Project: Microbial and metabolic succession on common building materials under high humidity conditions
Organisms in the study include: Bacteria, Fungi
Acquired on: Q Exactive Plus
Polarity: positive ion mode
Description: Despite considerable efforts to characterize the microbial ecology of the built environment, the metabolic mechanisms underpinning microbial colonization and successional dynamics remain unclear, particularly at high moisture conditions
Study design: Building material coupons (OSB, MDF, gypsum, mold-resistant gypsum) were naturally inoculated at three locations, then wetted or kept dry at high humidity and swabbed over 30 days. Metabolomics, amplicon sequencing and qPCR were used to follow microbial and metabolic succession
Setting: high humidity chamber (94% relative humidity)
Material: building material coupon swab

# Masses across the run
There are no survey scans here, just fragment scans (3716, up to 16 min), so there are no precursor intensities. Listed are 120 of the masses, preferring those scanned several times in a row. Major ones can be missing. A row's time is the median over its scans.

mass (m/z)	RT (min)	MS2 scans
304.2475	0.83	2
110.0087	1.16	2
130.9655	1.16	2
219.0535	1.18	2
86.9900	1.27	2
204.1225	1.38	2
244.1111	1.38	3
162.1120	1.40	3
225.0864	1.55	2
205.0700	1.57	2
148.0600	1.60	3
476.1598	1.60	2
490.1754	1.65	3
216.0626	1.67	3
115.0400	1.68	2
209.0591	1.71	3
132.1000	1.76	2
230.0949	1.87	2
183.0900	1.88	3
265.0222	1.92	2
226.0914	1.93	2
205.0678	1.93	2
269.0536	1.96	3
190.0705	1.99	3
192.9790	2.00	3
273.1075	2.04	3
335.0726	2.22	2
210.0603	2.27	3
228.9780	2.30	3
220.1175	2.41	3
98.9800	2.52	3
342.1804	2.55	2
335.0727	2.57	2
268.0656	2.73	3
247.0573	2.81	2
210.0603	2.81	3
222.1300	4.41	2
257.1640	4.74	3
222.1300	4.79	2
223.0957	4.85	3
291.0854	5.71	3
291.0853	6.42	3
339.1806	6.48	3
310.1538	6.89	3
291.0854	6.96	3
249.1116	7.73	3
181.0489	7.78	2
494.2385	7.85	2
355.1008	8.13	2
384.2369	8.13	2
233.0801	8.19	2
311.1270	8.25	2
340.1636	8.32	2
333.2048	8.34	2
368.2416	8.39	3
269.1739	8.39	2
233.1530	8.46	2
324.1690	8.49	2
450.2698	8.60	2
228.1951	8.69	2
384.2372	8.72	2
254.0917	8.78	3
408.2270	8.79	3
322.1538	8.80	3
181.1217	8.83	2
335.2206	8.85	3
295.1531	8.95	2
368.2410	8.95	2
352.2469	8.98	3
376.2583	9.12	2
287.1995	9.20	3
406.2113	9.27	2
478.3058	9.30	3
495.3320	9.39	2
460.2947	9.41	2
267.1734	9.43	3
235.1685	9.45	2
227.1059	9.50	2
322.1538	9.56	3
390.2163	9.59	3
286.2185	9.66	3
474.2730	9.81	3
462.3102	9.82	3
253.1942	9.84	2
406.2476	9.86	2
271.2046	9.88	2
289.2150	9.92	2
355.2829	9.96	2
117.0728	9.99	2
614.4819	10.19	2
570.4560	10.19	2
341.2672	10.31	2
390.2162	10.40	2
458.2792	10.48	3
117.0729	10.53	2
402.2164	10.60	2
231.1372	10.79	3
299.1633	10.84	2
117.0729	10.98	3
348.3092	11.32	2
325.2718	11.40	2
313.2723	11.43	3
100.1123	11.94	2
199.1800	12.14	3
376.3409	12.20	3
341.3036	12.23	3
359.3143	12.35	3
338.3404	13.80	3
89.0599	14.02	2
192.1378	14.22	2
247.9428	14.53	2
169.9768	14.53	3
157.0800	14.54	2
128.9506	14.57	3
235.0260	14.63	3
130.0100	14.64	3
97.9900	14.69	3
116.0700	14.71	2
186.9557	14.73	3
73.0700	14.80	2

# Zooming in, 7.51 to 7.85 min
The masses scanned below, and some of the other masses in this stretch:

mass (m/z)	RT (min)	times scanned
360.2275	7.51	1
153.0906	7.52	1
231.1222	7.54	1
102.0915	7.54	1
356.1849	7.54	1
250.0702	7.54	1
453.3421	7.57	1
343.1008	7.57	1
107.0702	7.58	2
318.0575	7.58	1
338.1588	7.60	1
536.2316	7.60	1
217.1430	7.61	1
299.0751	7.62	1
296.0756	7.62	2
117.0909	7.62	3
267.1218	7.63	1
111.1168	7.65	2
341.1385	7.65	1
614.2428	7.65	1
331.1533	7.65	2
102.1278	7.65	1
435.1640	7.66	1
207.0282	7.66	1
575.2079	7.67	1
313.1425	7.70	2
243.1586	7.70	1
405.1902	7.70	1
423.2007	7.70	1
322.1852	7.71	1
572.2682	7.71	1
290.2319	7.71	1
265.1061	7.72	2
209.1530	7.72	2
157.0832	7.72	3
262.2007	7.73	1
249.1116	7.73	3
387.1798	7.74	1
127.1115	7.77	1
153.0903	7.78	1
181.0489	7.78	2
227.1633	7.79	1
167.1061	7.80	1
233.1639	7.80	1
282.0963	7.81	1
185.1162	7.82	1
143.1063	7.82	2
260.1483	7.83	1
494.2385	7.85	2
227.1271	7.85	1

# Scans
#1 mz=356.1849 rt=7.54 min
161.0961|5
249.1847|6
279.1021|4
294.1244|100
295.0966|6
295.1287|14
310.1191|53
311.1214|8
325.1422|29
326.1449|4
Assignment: C21H25NO4, seen as [M+H]+. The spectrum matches Glaucine, COc1cc2c(cc1OC)-c1c(OC)c(OC)cc3c1C(C2)N(C)CC3 (MSI level 2). (Aporphines).
Peak assignments:
279.1021: C18H15O3+
294.1244: C19H18O3+•
310.1191: C19H18O4+•
325.1422: C20H21O4+

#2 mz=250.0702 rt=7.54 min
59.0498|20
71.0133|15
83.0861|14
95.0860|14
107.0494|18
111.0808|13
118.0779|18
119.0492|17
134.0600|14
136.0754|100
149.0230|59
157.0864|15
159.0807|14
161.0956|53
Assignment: Best ion formula, uncertain: C12H12NO5+. Estimated probability 0.63.
Peak assignments:
59.0498: C3H7O+
71.0133: C3H3O2+
107.0494: C7H7O+
118.0779: C9H10+•
119.0492: C8H7O+
134.0600: C8H8NO+
136.0754: C8H10NO+
149.0230: C8H5O3+
159.0807: C11H11O+

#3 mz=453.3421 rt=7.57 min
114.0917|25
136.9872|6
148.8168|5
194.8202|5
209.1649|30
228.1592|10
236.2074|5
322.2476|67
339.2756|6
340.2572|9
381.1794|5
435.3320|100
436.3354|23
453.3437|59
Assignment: [M+H]+ of C24H44N4O4; best candidate, uncertain: O=C1CCCCCNC(=O)CCCCCNC(=O)CCCCCNC(=O)CCCCCN1. Estimated probability 0.63.
Possible structures for C24H44N4O4 [M+H]+ (probability):
O=C1CCCCCNC(=O)CCCCCNC(=O)CCCCCNC(=O)CCCCCN1 63%
none of these 37%
Peak assignments:
114.0917: C6H12NO+
209.1649: C12H21N2O+
228.1592: C12H22NO3+
322.2476: C18H32N3O2+
339.2756: C18H35N4O2+
435.3320: C24H43N4O3+
453.3437: C24H45N4O4+ (precursor)

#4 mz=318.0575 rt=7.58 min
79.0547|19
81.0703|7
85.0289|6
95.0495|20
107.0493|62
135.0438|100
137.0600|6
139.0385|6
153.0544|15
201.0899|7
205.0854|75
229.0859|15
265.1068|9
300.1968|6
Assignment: Likely formula C13H13NO7 ([M+Na]+, ion C13H13NNaO7+). Estimated probability 0.88. Likely class: Carboxylic acids and derivatives. This ion alone may not settle the call.
Peak assignments:
79.0547: C6H7+
81.0703: C6H9+
85.0289: C4H5O2+
95.0495: C6H7O+
107.0493: C7H7O+
135.0438: C8H7O2+
137.0600: C8H9O2+
139.0385: C7H7O3+
153.0544: C8H9O3+
205.0854: C12H13O3+

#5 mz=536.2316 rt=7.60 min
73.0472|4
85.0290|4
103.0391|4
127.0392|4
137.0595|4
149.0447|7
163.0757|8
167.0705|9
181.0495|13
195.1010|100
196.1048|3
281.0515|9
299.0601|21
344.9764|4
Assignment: Likely formula C23H34O13 ([M+NH4]+, ion C23H38NO13+). Estimated probability 0.99.
Peak assignments:
127.0392: C6H7O3+
149.0447: C5H9O5+
163.0757: C10H11O2+
167.0705: C9H11O3+
181.0495: C9H9O4+
195.1010: C11H15O3+
281.0515: C9H13O10+
299.0601: C9H15O11+

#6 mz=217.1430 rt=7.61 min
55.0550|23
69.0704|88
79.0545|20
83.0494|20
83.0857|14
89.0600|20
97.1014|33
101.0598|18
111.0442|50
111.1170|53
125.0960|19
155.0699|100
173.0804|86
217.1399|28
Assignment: Likely formula C11H20O4 ([M+H]+, ion C11H21O4+). Estimated probability 0.94.
Peak assignments:
55.0550: C4H7+
69.0704: C5H9+
79.0545: C6H7+
83.0494: C5H7O+
83.0857: C6H11+
89.0600: C4H9O2+
97.1014: C7H13+
101.0598: C5H9O2+
111.0442: C6H7O2+
111.1170: C8H15+
125.0960: C8H13O+
155.0699: C8H11O3+
173.0804: C8H13O4+

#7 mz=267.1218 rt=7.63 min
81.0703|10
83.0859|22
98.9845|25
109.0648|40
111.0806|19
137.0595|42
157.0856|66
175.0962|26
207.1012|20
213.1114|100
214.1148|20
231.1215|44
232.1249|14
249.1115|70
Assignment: The ion is C14H19O5+. Estimated probability 0.96.
Peak assignments:
81.0703: C6H9+
83.0859: C6H11+
109.0648: C7H9O+
111.0806: C7H11O+
137.0595: C8H9O2+
157.0856: C8H13O3+
175.0962: C8H15O4+
207.1012: C12H15O3+
213.1114: C11H17O4+
249.1115: C14H17O4+

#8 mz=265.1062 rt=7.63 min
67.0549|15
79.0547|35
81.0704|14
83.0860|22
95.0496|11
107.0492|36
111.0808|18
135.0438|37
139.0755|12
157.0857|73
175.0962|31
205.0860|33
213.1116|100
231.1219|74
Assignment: The ion is C14H17O5+. This scan alone may not settle the call. Estimated probability 0.92.
Possible structures for C14H16O5 [M+H]+ (probability):
COC(=O)C=CC=Cc1cc(OC)c(O)c(OC)c1 11%
none of these 89%
Peak assignments:
67.0549: C5H7+
79.0547: C6H7+
81.0704: C6H9+
83.0860: C6H11+
95.0496: C6H7O+
107.0492: C7H7O+
111.0808: C7H11O+
135.0438: C8H7O2+
139.0755: C8H11O2+
157.0857: C8H13O3+
205.0860: C12H13O3+

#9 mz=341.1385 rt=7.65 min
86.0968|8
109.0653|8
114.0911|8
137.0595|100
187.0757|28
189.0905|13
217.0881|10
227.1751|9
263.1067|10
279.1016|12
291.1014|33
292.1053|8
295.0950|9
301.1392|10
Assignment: Tentatively pinoresinol, COc1cc(C2OCC3C(c4ccc(O)c(OC)c4)OCC23)ccc1O or a related isomer (C20H22O6, [M+H-H2O]+). Estimated probability 0.52.
Possible structures for C20H22O6 [M+H-H2O]+ (probability):
pinoresinol, COc1cc(C2OCC3C(c4ccc(O)c(OC)c4)OCC23)ccc1O 38%
COc1cc(C2c3cc(O)c(OC)cc3CC3C(O)OCC23)ccc1O 6%
none of these 56%
Peak assignments:
109.0653: C7H9O+
137.0595: C8H9O2+
187.0757: C12H11O2+
189.0905: C12H13O2+
263.1067: C18H15O2+
279.1016: C18H15O3+
291.1014: C19H15O3+
295.0950: C18H15O4+

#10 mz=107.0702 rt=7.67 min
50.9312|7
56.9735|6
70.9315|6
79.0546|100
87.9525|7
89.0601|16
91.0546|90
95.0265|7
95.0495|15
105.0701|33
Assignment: The ion is C4H11O3+. Some main peaks are unassigned, so the spectrum may be mixed.

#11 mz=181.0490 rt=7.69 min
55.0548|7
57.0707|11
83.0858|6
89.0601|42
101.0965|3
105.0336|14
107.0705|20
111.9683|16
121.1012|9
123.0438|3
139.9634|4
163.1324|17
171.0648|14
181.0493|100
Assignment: Best ion formula, uncertain: C9H9O4+.

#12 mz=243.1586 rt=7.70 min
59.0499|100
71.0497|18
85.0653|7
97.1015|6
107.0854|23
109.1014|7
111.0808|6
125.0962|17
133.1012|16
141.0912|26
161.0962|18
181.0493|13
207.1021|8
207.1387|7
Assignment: The ion is C13H23O4+. Estimated probability 0.99.
Peak assignments:
59.0499: C3H7O+
71.0497: C4H7O+
85.0653: C5H9O+
97.1015: C7H13+
107.0854: C8H11+
109.1014: C8H13+
111.0808: C7H11O+
125.0962: C8H13O+
133.1012: C10H13+
141.0912: C8H13O2+
161.0962: C11H13O+
207.1387: C13H19O2+

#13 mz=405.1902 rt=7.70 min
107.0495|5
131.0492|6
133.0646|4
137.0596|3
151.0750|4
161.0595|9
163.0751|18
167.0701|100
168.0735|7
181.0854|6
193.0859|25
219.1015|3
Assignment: The ion is C22H29O7+. Estimated probability 1.00.
Peak assignments:
107.0495: C7H7O+
131.0492: C9H7O+
151.0750: C9H11O2+
161.0595: C10H9O2+
163.0751: C10H11O2+
167.0701: C9H11O3+
181.0854: C10H13O3+
193.0859: C11H13O3+

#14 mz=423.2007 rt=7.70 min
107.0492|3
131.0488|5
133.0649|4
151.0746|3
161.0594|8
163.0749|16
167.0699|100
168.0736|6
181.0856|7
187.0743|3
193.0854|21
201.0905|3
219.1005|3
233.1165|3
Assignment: [M+H]+ of C22H30O8; best candidate, uncertain: 5,5'-Dimethoxysecoisolariciresinol, COc1cc(CC(CO)C(CO)Cc2cc(OC)c(O)c(OC)c2)cc(OC)c1O. Estimated probability 0.56. Likely class: Dibenzylbutane lignans.
Possible structures for C22H30O8 [M+H]+ (probability):
5,5'-Dimethoxysecoisolariciresinol, COc1cc(CC(CO)C(CO)Cc2cc(OC)c(O)c(OC)c2)cc(OC)c1O 56%
COc1cc(CC(O)C(O)CC(O)CCc2cc(OC)c(O)c(OC)c2)ccc1O 4%
none of these 40%
Peak assignments:
131.0488: C9H7O+
161.0594: C10H9O2+
163.0749: C10H11O2+
167.0699: C9H11O3+
181.0856: C10H13O3+
193.0854: C11H13O3+

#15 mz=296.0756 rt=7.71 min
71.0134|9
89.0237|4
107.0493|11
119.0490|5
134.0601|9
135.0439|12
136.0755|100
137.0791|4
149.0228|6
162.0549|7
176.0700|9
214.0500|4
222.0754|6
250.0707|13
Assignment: Elutes with scan 4, and the two masses fit one molecule, C13H13NO7, as [M+Na]+ there and [M+H]+ here. [M+H]+ of C13H13NO7; best candidate, uncertain: O=C(O)C(Cc1ccc(O)cc1)NC(=O)C1OC1C(=O)O. Estimated probability 0.53. Likely class: Carboxylic acids and derivatives.
Possible structures for C13H13NO7 [M+H]+ (probability):
O=C(O)C(Cc1ccc(O)cc1)NC(=O)C1OC1C(=O)O 53%
none of these 47%
Peak assignments:
71.0134: C3H3O2+
107.0493: C7H7O+
119.0490: C8H7O+
134.0601: C8H8NO+
135.0439: C8H7O2+
136.0755: C8H10NO+
149.0228: C8H5O3+
162.0549: C9H8NO2+
176.0700: C10H10NO2+
214.0500: C12H8NO3+
222.0754: C11H12NO4+
250.0707: C12H12NO5+

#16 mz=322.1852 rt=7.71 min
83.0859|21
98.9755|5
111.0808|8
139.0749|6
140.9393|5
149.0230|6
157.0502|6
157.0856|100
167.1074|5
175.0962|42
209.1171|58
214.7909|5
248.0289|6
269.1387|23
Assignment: Likely formula C14H24O7 ([M+NH4]+, ion C14H28NO7+). Estimated probability 0.94.
Peak assignments:
83.0859: C6H11+
111.0808: C7H11O+
139.0749: C8H11O2+
149.0230: C8H5O3+
157.0502: C7H9O4+
157.0856: C8H13O3+
167.1074: C10H15O2+
175.0962: C8H15O4+
209.1171: C12H17O3+
269.1387: C14H21O5+

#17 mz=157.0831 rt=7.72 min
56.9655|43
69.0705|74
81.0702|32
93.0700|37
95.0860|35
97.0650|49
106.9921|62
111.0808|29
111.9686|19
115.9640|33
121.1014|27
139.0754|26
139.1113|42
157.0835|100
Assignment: Best ion formula, uncertain: C6H14NaO3+. This scan alone may not settle the call. Some main peaks are unassigned, so the spectrum may be mixed.

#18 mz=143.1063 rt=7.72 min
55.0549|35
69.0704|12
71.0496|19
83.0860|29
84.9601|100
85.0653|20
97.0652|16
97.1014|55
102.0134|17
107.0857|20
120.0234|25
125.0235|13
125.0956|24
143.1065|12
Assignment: Likely formula C8H14O2 ([M+H]+, ion C8H15O2+). Estimated probability 0.89.
Peak assignments:
55.0549: C4H7+
69.0704: C5H9+
71.0496: C4H7O+
83.0860: C6H11+
85.0653: C5H9O+
97.0652: C6H9O+
97.1014: C7H13+
107.0857: C8H11+
125.0956: C8H13O+
143.1065: C8H15O2+ (precursor)

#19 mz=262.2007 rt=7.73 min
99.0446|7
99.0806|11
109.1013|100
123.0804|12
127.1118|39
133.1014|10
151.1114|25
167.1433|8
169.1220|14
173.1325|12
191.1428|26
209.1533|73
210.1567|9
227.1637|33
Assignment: Likely formula C13H24O4 ([M+NH4]+, ion C13H28NO4+). Estimated probability 0.98.
Possible structures for C13H24O4 [M+NH4]+ (probability):
CC(=O)CCC(O)C1(C)CCC(C(C)(C)O)O1 11%
none of these 89%
Peak assignments:
99.0446: C5H7O2+
99.0806: C6H11O+
109.1013: C8H13+
123.0804: C8H11O+
127.1118: C8H15O+
133.1014: C10H13+
151.1114: C10H15O+
167.1433: C11H19O+
169.1220: C10H17O2+
173.1325: C13H17+
191.1428: C13H19O+
209.1533: C13H21O2+
227.1637: C13H23O3+

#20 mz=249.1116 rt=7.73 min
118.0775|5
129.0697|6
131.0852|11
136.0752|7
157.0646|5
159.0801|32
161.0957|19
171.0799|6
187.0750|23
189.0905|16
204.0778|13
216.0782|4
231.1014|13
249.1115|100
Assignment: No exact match. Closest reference: 1-[3-hydroxy-2-(2-hydroxypropan-2-yl)-2,3-dihydro-1-benzofuran-5-yl]ethanone, CC(=O)c1ccc2c(c1)C(O)C(C(C)(C)O)O2 ([M+H-H2O]+ 219.1016), shifted by +30.0106 (+CH2O). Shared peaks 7, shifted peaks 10. Ion formula C14H17O4+. The scaffold is a hypothesis.
Peak assignments:
129.0697: C10H9+
131.0852: C10H11+
157.0646: C11H9O+
159.0801: C11H11O+
161.0957: C11H13O+
171.0799: C12H11O+
187.0750: C12H11O2+
189.0905: C12H13O2+
204.0778: C12H12O3+•
216.0782: C13H12O3+•
231.1014: C14H15O3+
249.1115: C14H17O4+ (precursor)

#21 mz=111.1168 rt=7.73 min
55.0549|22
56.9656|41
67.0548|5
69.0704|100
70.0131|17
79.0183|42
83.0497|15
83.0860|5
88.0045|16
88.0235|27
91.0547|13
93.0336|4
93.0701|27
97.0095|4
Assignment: Best ion formula, uncertain: C8H15+. This scan alone may not settle the call.

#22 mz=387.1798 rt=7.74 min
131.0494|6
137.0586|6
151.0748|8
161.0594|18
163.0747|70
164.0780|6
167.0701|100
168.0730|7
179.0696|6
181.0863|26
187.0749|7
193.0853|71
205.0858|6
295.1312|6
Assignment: Elutes with scan 14, and together they fit one molecule, C22H30O8, as [M+H]+ there and [M+H-2H2O]+ here. That would make the ion C22H27O6+.
Possible structures for C22H28O7 [M+H-H2O]+ (probability):
COCC=Cc1ccc(OC(CO)Cc2cc(OC)c(O)c(OC)c2)c(OC)c1 (in silico) 12%
COCC=Cc1ccc(OC(COC)C(O)c2ccc(O)c(OC)c2)c(OC)c1 8%
none of these 80%
Peak assignments:
131.0494: C9H7O+
151.0748: C9H11O2+
161.0594: C10H9O2+
163.0747: C10H11O2+
167.0701: C9H11O3+
179.0696: C10H11O3+
181.0863: C10H13O3+
187.0749: C12H11O2+
193.0853: C11H13O3+
205.0858: C12H13O3+
295.1312: C19H19O3+

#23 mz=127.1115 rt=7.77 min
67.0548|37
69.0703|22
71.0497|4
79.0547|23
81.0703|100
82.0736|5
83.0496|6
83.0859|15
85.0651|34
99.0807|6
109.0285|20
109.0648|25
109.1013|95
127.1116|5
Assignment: The ion is C8H15O+. Estimated probability 1.00.
Peak assignments:
67.0548: C5H7+
69.0703: C5H9+
71.0497: C4H7O+
79.0547: C6H7+
81.0703: C6H9+
83.0496: C5H7O+
83.0859: C6H11+
85.0651: C5H9O+
99.0807: C6H11O+
109.1013: C8H13+
127.1116: C8H15O+ (precursor)

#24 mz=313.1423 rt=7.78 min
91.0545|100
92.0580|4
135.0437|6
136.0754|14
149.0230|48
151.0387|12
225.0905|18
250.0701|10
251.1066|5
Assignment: [M+H]+ of C19H20O4: Benzyl butyl phthalate, CCCCOC(=O)c1ccccc1C(=O)OCc1ccccc1, or an isomer much like it. Estimated probability 0.94. Likely class: Benzene and substituted derivatives.
Possible structures for C19H20O4 [M+H]+ (probability):
Benzyl butyl phthalate, CCCCOC(=O)c1ccccc1C(=O)OCc1ccccc1 46%
none of these 54%
Peak assignments:
91.0545: C7H7+
135.0437: C8H7O2+
149.0230: C8H5O3+
151.0387: C8H7O3+
225.0905: C15H13O2+
251.1066: C17H15O2+

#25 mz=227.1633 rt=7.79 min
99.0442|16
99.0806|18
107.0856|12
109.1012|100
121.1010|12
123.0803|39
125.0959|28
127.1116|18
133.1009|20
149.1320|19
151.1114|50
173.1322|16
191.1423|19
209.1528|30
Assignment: Appears at about the same time as scan 19, and together they fit one molecule, C13H24O4, as [M+NH4]+ there and [M+H-H2O]+ here. The ion is then C13H23O3+.
Possible structures for C13H22O3 [M+H]+ (probability):
6,6-dimethyl-2,5,10-undecanetrione, CC(=O)CCCC(C)(C)C(=O)CCC(C)=O 19%
none of these 81%
Peak assignments:
99.0442: C5H7O2+
99.0806: C6H11O+
107.0856: C8H11+
109.1012: C8H13+
121.1010: C9H13+
123.0803: C8H11O+
125.0959: C8H13O+
127.1116: C8H15O+
133.1009: C10H13+
149.1320: C11H17+
151.1114: C10H15O+
173.1322: C13H17+
191.1423: C13H19O+
209.1528: C13H21O2+

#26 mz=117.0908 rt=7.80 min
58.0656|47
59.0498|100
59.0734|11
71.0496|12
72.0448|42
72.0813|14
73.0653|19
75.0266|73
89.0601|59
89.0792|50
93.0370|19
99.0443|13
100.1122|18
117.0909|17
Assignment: The ion is C6H13O2+. Some main peaks are unassigned, so the spectrum may be mixed.

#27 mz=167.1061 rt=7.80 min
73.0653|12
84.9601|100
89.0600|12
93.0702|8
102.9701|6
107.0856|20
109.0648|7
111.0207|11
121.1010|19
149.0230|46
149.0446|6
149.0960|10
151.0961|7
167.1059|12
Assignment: Likely formula C10H14O2 ([M+H]+, ion C10H15O2+). Some main peaks are unassigned, so the spectrum may be mixed.

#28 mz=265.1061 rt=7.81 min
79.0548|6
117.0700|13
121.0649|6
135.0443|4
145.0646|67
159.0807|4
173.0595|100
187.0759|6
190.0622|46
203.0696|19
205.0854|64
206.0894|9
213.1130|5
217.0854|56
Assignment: The ion is C14H17O5+. Estimated probability 1.00.
Peak assignments:
79.0548: C6H7+
117.0700: C9H9+
121.0649: C8H9O+
145.0646: C10H9O+
173.0595: C11H9O2+
187.0759: C12H11O2+
190.0622: C11H10O3+•
203.0696: C12H11O3+
205.0854: C12H13O3+
217.0854: C13H13O3+

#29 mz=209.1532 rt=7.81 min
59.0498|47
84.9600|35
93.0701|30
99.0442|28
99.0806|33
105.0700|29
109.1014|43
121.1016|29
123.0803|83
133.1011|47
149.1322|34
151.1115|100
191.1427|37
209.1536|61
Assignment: Comes out with scan 19, and the two masses fit one molecule, C13H24O4, as [M+NH4]+ there and [M+H-2H2O]+ here. That would make the ion C13H21O2+.
Peak assignments:
59.0498: C3H7O+
93.0701: C7H9+
99.0442: C5H7O2+
99.0806: C6H11O+
105.0700: C8H9+
109.1014: C8H13+
121.1016: C9H13+
123.0803: C8H11O+
133.1011: C10H13+
149.1322: C11H17+
151.1115: C10H15O+
191.1427: C13H19O+
209.1536: C13H21O2+ (precursor)

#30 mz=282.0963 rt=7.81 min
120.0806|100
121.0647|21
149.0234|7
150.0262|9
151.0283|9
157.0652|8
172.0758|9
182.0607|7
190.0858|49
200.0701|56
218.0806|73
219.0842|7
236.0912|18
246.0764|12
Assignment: Likely formula C13H15NO6 ([M+H]+, ion C13H16NO6+). Estimated probability 0.96. Likely class: Carboxylic acids and derivatives.
Possible structures for C13H15NO6 [M+H]+ (probability):
O=C(O)CC(O)C(=O)NC(Cc1ccccc1)C(=O)O (in silico) 15%
O=C(CC(O)C(=O)O)NC(Cc1ccccc1)C(=O)O (in silico) 7%
none of these 78%
Peak assignments:
120.0806: C8H10N+
121.0647: C8H9O+
149.0234: C8H5O3+
157.0652: C11H9O+
172.0758: C11H10NO+
182.0607: C12H8NO+
190.0858: C11H12NO2+
200.0701: C12H10NO2+
218.0806: C12H12NO3+
236.0912: C12H14NO4+
246.0764: C13H12NO4+

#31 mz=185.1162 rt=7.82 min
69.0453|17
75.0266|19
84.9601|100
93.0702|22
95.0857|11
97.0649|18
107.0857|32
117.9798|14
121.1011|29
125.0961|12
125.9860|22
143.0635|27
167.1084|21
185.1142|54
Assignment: Neutral losses: C2H4O2 to 125.0961, CH2O2 + H2O to 121.1011. By mass alone: 125.0961 C8H13O+, 121.1011 C9H13+, 107.0857 C8H11+, 97.0649 C6H9O+, 95.0857 C7H11+, 93.0702 C7H9+. No formula scored well. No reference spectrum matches.

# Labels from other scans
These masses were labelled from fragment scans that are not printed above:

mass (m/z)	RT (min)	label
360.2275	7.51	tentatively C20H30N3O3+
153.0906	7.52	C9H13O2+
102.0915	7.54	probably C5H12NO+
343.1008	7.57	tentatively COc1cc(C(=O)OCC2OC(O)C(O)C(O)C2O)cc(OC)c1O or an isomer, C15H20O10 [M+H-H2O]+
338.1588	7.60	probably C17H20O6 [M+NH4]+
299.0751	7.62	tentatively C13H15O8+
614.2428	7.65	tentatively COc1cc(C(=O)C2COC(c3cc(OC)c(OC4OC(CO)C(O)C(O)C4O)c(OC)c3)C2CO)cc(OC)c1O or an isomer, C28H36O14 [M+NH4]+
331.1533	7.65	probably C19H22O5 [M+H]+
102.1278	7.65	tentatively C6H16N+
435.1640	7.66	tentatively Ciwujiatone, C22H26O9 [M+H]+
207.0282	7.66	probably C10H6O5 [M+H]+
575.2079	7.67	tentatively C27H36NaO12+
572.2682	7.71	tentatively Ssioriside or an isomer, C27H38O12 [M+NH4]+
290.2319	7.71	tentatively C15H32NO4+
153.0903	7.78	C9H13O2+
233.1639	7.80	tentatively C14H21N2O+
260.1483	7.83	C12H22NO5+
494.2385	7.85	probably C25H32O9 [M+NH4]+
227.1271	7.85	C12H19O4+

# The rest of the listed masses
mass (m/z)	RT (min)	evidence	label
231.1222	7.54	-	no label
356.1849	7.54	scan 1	putatively Glaucine, C21H25NO4 [M+H]+
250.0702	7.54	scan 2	tentatively C12H12NO5+
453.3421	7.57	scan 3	tentatively O=C1CCCCCNC(=O)CCCCCNC(=O)CCCCCNC(=O)CCCCCN1, C24H44N4O4 [M+H]+, usually a lab contaminant
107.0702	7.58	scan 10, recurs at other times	probably C4H11O3+ (the spectrum may be mixed) (perhaps background, or a peak's tail)
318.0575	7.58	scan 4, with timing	probably [M+Na]+ of the molecule that gives 296.0756 (tentatively O=C(O)C(Cc1ccc(O)cc1)NC(=O)C1OC1C(=O)O)
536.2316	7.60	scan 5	probably C23H34O13 [M+NH4]+
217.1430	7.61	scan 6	probably C11H20O4 [M+H]+
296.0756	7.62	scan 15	tentatively O=C(O)C(Cc1ccc(O)cc1)NC(=O)C1OC1C(=O)O, C13H13NO7 [M+H]+
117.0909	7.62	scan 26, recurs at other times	probably C6H13O2+ (the spectrum may be mixed) (perhaps background, or a peak's tail)
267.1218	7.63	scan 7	C14H19O5+
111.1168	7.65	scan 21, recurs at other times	tentatively C8H15+ (perhaps background, or a peak's tail)
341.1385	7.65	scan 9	tentatively pinoresinol or an isomer, C20H22O6 [M+H-H2O]+
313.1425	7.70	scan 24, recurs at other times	Benzyl butyl phthalate or an isomer, C19H20O4 [M+H]+, usually a lab contaminant (perhaps background, or a peak's tail)
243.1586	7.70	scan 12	C13H23O4+
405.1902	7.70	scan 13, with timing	probably [M+H-H2O]+ of the molecule that gives 423.2007 (tentatively 5,5'-Dimethoxysecoisolariciresinol)
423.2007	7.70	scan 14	tentatively 5,5'-Dimethoxysecoisolariciresinol, C22H30O8 [M+H]+
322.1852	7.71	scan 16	probably C14H24O7 [M+NH4]+
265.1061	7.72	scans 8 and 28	probably C14H17O5+
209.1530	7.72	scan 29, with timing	probably [M+H-H2O]+ of the molecule that gives 227.1633 (C13H22O3)
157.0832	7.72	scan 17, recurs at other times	tentatively C6H14NaO3+ (the spectrum may be mixed) (perhaps background, or a peak's tail)
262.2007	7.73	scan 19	probably C13H24O4 [M+NH4]+
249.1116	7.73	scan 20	C14H17O4+
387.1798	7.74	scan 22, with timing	probably [M+H-2H2O]+ of the molecule that gives 423.2007 (tentatively 5,5'-Dimethoxysecoisolariciresinol)
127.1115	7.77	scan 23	C8H15O+
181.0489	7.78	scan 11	tentatively C9H9O4+
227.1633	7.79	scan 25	probably C13H22O3 [M+H]+
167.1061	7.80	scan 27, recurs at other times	probably C10H14O2 [M+H]+ (the spectrum may be mixed) (perhaps background, or a peak's tail)
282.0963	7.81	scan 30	probably C13H15NO6 [M+H]+
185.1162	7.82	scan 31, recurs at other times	no label (perhaps background, or a peak's tail)
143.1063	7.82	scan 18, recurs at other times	probably C8H14O2 [M+H]+ (perhaps background, or a peak's tail)

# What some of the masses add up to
- At 7.62 min, 2 masses probably come from one molecule, tentatively O=C(O)C(Cc1ccc(O)cc1)NC(=O)C1OC1C(=O)O (C13H13NO7): 296.0756 [M+H]+ and 318.0575 [M+Na]+.
- At 7.70 min, 3 masses probably come from one molecule, tentatively 5,5'-Dimethoxysecoisolariciresinol (C22H30O8): 423.2007 [M+H]+, 405.1902 [M+H-H2O]+ and 387.1798 [M+H-2H2O]+.
- At 7.79 min, 2 masses probably come from one molecule, C13H22O3: 227.1633 [M+H]+ and 209.1530 [M+H-H2O]+.